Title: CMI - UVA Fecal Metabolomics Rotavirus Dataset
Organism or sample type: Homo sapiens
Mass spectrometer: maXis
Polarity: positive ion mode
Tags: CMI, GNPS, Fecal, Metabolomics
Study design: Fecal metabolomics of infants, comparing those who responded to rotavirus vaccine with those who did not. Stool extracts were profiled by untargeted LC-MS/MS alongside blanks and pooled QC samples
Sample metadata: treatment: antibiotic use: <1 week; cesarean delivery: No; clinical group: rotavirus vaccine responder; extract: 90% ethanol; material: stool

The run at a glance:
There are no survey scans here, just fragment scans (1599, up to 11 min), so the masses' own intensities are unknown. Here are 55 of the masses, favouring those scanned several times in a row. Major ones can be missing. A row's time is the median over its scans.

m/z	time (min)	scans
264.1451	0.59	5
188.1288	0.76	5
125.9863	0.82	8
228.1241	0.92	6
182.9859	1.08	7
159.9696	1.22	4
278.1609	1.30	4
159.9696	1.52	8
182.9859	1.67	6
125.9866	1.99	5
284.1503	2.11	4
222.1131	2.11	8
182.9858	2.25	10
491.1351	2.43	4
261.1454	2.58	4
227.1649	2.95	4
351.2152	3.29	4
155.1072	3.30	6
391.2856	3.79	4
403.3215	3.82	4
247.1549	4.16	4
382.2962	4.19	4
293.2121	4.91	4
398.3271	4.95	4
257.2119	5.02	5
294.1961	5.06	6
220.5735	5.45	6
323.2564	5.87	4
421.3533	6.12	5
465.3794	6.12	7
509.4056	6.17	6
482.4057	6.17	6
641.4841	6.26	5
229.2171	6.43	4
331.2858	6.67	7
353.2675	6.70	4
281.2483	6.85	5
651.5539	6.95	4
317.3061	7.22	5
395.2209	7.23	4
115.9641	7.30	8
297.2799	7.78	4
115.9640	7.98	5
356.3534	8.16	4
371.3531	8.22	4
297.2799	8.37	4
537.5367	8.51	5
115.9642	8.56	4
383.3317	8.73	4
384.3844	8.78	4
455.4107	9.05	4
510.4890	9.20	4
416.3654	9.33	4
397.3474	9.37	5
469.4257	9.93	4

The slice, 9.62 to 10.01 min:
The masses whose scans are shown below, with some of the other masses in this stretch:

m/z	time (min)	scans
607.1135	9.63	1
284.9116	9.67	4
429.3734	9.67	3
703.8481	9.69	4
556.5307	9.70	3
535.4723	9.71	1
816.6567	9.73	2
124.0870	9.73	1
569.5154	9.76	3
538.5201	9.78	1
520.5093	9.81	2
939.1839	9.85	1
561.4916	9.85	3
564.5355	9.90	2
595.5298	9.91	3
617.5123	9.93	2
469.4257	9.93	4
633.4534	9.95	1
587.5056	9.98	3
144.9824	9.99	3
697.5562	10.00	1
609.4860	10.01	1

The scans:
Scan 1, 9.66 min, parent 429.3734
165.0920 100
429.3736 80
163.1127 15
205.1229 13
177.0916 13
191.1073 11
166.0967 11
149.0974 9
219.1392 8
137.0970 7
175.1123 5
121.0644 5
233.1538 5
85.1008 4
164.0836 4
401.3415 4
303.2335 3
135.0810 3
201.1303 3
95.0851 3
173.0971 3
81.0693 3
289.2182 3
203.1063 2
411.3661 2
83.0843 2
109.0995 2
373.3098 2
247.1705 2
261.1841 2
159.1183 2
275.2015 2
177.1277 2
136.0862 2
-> Composition C29H49O2+; not identified further. Likely class: Prenol lipids.
Peak formulas, by exact mass:
- m/z 429.3736 C29H49O2+ (precursor)
- m/z 401.3415 C27H45O2+
- m/z 233.1538 C15H21O2+
- m/z 219.1392 C14H19O2+
- m/z 205.1229 C13H17O2+
- m/z 191.1073 C12H15O2+
- m/z 177.0916 C11H13O2+
- m/z 175.1123 C12H15O+
- m/z 165.0920 C10H13O2+
- m/z 163.1127 C11H15O+
- m/z 137.0970 C9H13O+
- m/z 121.0644 C8H9O+
- m/z 85.1008 C6H13+

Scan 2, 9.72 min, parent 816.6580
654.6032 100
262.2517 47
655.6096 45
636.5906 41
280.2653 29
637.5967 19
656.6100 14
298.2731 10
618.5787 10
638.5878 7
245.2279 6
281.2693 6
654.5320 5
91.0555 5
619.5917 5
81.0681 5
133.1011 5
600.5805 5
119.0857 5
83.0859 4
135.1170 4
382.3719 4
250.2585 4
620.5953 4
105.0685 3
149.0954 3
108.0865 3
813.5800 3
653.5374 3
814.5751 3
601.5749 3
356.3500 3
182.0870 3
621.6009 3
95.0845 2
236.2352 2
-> [M+H]+ of HexCer 40:1;O4, C46H89NO10.
Peak formulas, by exact mass:
- m/z 654.6032 C40H80NO5+
- m/z 654.5320 C38H72NO7+
- m/z 638.5878 C43H76NO2+
- m/z 636.5906 C40H78NO4+
- m/z 298.2731 C18H36NO2+
- m/z 133.1011 C10H13+
- m/z 119.0857 C9H11+

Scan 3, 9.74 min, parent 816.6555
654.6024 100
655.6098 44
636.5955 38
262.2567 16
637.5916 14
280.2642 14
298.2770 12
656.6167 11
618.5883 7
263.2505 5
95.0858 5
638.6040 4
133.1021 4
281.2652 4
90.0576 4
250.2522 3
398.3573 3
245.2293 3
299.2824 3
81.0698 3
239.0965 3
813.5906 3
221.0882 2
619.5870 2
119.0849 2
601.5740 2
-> [M+H]+ of HexCer 40:1;O4, C46H89NO10.
Peak formulas, by exact mass:
- m/z 656.6167 C40H82NO5+
- m/z 654.6024 C40H80NO5+
- m/z 637.5916 C44H77O2+
- m/z 636.5955 C40H78NO4+
- m/z 280.2642 C18H34NO+
- m/z 133.1021 C10H13+
- m/z 95.0858 C7H11+

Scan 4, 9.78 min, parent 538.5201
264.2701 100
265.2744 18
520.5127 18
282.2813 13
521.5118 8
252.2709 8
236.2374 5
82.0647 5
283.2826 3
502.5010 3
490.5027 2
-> Level 3: Cer 18:1;O2/16:0 | C34H67NO3 | [M+H]+.
Peak formulas, by exact mass:
- m/z 264.2701 C18H34N+
- m/z 236.2374 C16H30N+
- m/z 82.0647 C5H8N+

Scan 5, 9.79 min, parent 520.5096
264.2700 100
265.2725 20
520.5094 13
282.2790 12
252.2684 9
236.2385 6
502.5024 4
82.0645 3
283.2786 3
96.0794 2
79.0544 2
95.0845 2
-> Comes out with scan 4, and together they fit one molecule, C34H67NO3, as [M+H]+ there and [M+H-H2O]+ here. That would make the ion C34H66NO2+.
Peak formulas, by exact mass:
- m/z 520.5094 C34H66NO2+ (precursor)
- m/z 282.2790 C18H36NO+
- m/z 264.2700 C18H34N+
- m/z 252.2684 C17H34N+
- m/z 236.2385 C16H30N+

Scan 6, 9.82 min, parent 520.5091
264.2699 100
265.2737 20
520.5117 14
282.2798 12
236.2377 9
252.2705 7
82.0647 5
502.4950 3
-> Comes out with scan 4, and the two masses fit one molecule, C34H67NO3, as [M+H]+ there and [M+H-H2O]+ here. So this ion is probably C34H66NO2+.
Peak formulas, by exact mass:
- m/z 520.5117 C34H66NO2+ (precursor)
- m/z 282.2798 C18H36NO+
- m/z 264.2699 C18H34N+
- m/z 236.2377 C16H30N+
- m/z 82.0647 C5H8N+

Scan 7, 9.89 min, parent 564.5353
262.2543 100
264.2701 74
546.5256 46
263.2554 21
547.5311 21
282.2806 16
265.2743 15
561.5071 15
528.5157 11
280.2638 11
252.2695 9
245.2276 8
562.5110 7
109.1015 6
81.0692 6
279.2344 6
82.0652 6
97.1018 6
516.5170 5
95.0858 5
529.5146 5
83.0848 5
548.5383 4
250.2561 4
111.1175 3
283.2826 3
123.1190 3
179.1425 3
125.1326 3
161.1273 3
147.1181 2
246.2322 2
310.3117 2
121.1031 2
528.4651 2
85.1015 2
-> ceramide; Cer 36:2;O2; C36H69NO3; [M+H]+.
Peak formulas, by exact mass:
- m/z 546.5256 C36H68NO2+
- m/z 528.5157 C36H66NO+
- m/z 516.5170 C35H66NO+
- m/z 282.2806 C18H36NO+
- m/z 280.2638 C18H34NO+
- m/z 264.2701 C18H34N+
- m/z 262.2543 C18H32N+
- m/z 252.2695 C17H34N+
- m/z 245.2276 C18H29+
- m/z 109.1015 C8H13+
- m/z 97.1018 C7H13+
- m/z 95.0858 C7H11+
- m/z 83.0848 C6H11+
- m/z 82.0652 C5H8N+
- m/z 81.0692 C6H9+

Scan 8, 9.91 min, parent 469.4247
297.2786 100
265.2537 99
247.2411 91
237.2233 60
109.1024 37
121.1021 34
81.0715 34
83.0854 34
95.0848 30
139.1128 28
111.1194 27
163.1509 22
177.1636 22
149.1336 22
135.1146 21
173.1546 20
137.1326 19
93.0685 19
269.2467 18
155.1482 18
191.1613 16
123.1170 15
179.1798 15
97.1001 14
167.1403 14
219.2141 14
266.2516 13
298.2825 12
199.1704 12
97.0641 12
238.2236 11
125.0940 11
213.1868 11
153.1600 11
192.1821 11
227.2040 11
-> C29H57O4+; most likely C29H56O4 as [M+H]+. No structure assigned.
Chance of each structure for C29H56O4 [M+H]+:
- 12-hydroxy stearic acid-C10:0, CCCCCCCCCC(=O)OC(CCCCCCC)CCCCCCCCCCC(=O)O 0.06
- methyl 10-decanoyloxyoctadecanoate, CCCCCCCCCC(=O)OC(CCCCCCCC)CCCCCCCCC(=O)OC 0.04
- something else 0.90
Peak formulas, by exact mass:
- m/z 297.2786 C19H37O2+
- m/z 269.2467 C17H33O2+
- m/z 265.2537 C18H33O+
- m/z 247.2411 C18H31+
- m/z 199.1704 C12H23O2+
- m/z 179.1798 C13H23+
- m/z 177.1636 C13H21+
- m/z 173.1546 C10H21O2+
- m/z 149.1336 C11H17+
- m/z 139.1128 C9H15O+
- m/z 137.1326 C10H17+
- m/z 123.1170 C9H15+
- m/z 121.1021 C9H13+
- m/z 97.0641 C6H9O+
- m/z 95.0848 C7H11+
- m/z 83.0854 C6H11+

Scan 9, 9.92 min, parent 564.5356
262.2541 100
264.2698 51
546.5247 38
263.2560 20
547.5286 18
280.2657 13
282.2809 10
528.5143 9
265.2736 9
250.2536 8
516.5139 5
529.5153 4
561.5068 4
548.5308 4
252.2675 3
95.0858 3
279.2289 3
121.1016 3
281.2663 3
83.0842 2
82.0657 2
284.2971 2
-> Lipid: Cer 36:2;O2 (C36H69NO3, [M+H]+).
Peak formulas, by exact mass:
- m/z 546.5247 C36H68NO2+
- m/z 528.5143 C36H66NO+
- m/z 516.5139 C35H66NO+
- m/z 264.2698 C18H34N+
- m/z 262.2541 C18H32N+
- m/z 250.2536 C17H32N+

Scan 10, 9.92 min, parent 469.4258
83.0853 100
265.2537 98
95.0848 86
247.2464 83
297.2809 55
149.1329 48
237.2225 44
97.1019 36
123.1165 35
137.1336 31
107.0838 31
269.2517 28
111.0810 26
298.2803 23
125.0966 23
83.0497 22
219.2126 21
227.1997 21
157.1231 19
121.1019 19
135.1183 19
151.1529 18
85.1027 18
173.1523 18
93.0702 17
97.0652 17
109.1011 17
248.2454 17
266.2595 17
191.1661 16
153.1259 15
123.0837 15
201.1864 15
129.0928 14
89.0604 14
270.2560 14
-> C29H57O4+; most likely C29H56O4 as [M+H]+. No structure assigned.
Chance of each structure for C29H56O4 [M+H]+:
- 12-hydroxy stearic acid-C10:0, CCCCCCCCCC(=O)OC(CCCCCCC)CCCCCCCCCCC(=O)O 0.06
- methyl 10-decanoyloxyoctadecanoate, CCCCCCCCCC(=O)OC(CCCCCCCC)CCCCCCCCC(=O)OC 0.04
- something else 0.90
Peak formulas, by exact mass:
- m/z 265.2537 C18H33O+
- m/z 237.2225 C16H29O+
- m/z 227.1997 C14H27O2+
- m/z 157.1231 C9H17O2+
- m/z 149.1329 C11H17+
- m/z 137.1336 C10H17+
- m/z 125.0966 C8H13O+
- m/z 123.1165 C9H15+
- m/z 121.1019 C9H13+
- m/z 111.0810 C7H11O+
- m/z 109.1011 C8H13+
- m/z 97.1019 C7H13+
- m/z 97.0652 C6H9O+
- m/z 95.0848 C7H11+
- m/z 93.0702 C7H9+
- m/z 83.0853 C6H11+
- m/z 83.0497 C5H7O+

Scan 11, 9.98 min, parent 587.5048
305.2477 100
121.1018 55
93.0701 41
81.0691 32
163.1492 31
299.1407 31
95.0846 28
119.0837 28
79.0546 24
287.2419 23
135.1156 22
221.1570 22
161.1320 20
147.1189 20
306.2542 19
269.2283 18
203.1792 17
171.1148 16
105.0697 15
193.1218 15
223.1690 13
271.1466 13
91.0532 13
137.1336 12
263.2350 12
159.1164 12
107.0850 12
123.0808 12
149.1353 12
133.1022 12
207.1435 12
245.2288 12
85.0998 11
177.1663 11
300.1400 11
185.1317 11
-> Composition C38H67O4+; not identified further.
Peak formulas, by exact mass:
- m/z 306.2542 C20H34O2+•
- m/z 305.2477 C20H33O2+
- m/z 223.1690 C14H23O2+
- m/z 203.1792 C15H23+
- m/z 193.1218 C12H17O2+
- m/z 185.1317 C14H17+
- m/z 163.1492 C12H19+
- m/z 161.1320 C12H17+
- m/z 159.1164 C12H15+
- m/z 137.1336 C10H17+
- m/z 133.1022 C10H13+
- m/z 123.0808 C8H11O+
- m/z 121.1018 C9H13+
- m/z 107.0850 C8H11+
- m/z 105.0697 C8H9+
- m/z 93.0701 C7H9+
- m/z 81.0691 C6H9+
- m/z 79.0546 C6H7+

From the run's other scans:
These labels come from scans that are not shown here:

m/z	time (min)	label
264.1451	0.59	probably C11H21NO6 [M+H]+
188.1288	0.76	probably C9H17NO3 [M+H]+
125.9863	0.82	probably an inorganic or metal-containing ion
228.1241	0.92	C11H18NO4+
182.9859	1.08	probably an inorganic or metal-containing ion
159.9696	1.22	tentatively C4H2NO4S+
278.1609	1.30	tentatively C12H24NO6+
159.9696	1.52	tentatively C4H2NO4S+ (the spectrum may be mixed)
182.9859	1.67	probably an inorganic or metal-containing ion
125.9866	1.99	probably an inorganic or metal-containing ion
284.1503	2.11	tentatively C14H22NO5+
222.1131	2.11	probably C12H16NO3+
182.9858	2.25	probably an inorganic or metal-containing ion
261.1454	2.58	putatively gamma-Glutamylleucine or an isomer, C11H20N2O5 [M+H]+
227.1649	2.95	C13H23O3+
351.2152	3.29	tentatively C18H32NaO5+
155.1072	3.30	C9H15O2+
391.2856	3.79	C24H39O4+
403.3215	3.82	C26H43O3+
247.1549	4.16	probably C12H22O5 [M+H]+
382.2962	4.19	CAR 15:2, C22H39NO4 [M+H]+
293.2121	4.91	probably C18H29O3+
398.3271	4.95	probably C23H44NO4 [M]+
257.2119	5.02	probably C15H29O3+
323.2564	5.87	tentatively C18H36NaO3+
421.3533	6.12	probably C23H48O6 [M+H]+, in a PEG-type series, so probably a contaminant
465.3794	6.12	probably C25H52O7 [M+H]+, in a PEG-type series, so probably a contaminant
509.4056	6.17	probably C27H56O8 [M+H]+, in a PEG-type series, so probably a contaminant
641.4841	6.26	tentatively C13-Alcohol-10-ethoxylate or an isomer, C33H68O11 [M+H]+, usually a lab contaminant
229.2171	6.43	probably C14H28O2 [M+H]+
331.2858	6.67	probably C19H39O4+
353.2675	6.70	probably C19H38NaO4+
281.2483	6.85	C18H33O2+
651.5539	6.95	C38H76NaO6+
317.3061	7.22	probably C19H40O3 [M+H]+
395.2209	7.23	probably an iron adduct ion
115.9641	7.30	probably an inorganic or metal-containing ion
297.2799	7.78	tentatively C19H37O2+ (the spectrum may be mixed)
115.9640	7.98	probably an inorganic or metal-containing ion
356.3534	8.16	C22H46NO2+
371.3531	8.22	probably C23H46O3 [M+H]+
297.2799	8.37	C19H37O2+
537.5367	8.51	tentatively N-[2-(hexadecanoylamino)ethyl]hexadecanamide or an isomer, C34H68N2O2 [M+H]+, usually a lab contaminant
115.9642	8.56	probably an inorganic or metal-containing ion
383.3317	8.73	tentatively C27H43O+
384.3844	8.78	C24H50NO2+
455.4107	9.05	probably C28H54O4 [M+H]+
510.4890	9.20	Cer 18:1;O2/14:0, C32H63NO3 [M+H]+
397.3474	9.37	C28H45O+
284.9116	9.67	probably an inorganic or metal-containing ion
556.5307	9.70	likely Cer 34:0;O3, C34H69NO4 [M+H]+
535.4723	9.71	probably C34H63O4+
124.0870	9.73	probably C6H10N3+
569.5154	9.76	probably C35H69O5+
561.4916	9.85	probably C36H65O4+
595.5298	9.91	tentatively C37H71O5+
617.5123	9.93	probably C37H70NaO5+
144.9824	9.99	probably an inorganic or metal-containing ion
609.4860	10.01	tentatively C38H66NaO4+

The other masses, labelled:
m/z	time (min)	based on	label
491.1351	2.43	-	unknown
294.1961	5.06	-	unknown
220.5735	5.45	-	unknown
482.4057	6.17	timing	probably [M+NH4]+ of the molecule that gives 465.3794 (C25H52O7), in a PEG-type series, so probably a contaminant
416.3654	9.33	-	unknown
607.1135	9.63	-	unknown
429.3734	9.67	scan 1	C29H49O2+
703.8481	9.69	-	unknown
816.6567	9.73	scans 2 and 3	HexCer 40:1;O4, C46H89NO10 [M+H]+
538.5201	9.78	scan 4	Cer 18:1;O2/16:0, C34H67NO3 [M+H]+
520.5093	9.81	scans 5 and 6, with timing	probably [M+H-H2O]+ of the molecule that gives 538.5201 (Cer 18:1;O2/16:0)
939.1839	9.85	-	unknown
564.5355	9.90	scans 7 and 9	Cer 36:2;O2, C36H69NO3 [M+H]+
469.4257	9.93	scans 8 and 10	probably C29H56O4 [M+H]+
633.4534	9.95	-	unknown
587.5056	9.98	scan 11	C38H67O4+
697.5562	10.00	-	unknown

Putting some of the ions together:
- At 6.12 min, 2 masses probably come from one molecule, C25H52O7, in a PEG-type series, so probably a contaminant: 465.3794 [M+H]+ and 482.4057 [M+NH4]+.
- At 9.78 min, 2 masses probably come from one molecule, Cer 18:1;O2/16:0 (C34H67NO3): 538.5201 [M+H]+ and 520.5093 [M+H-H2O]+.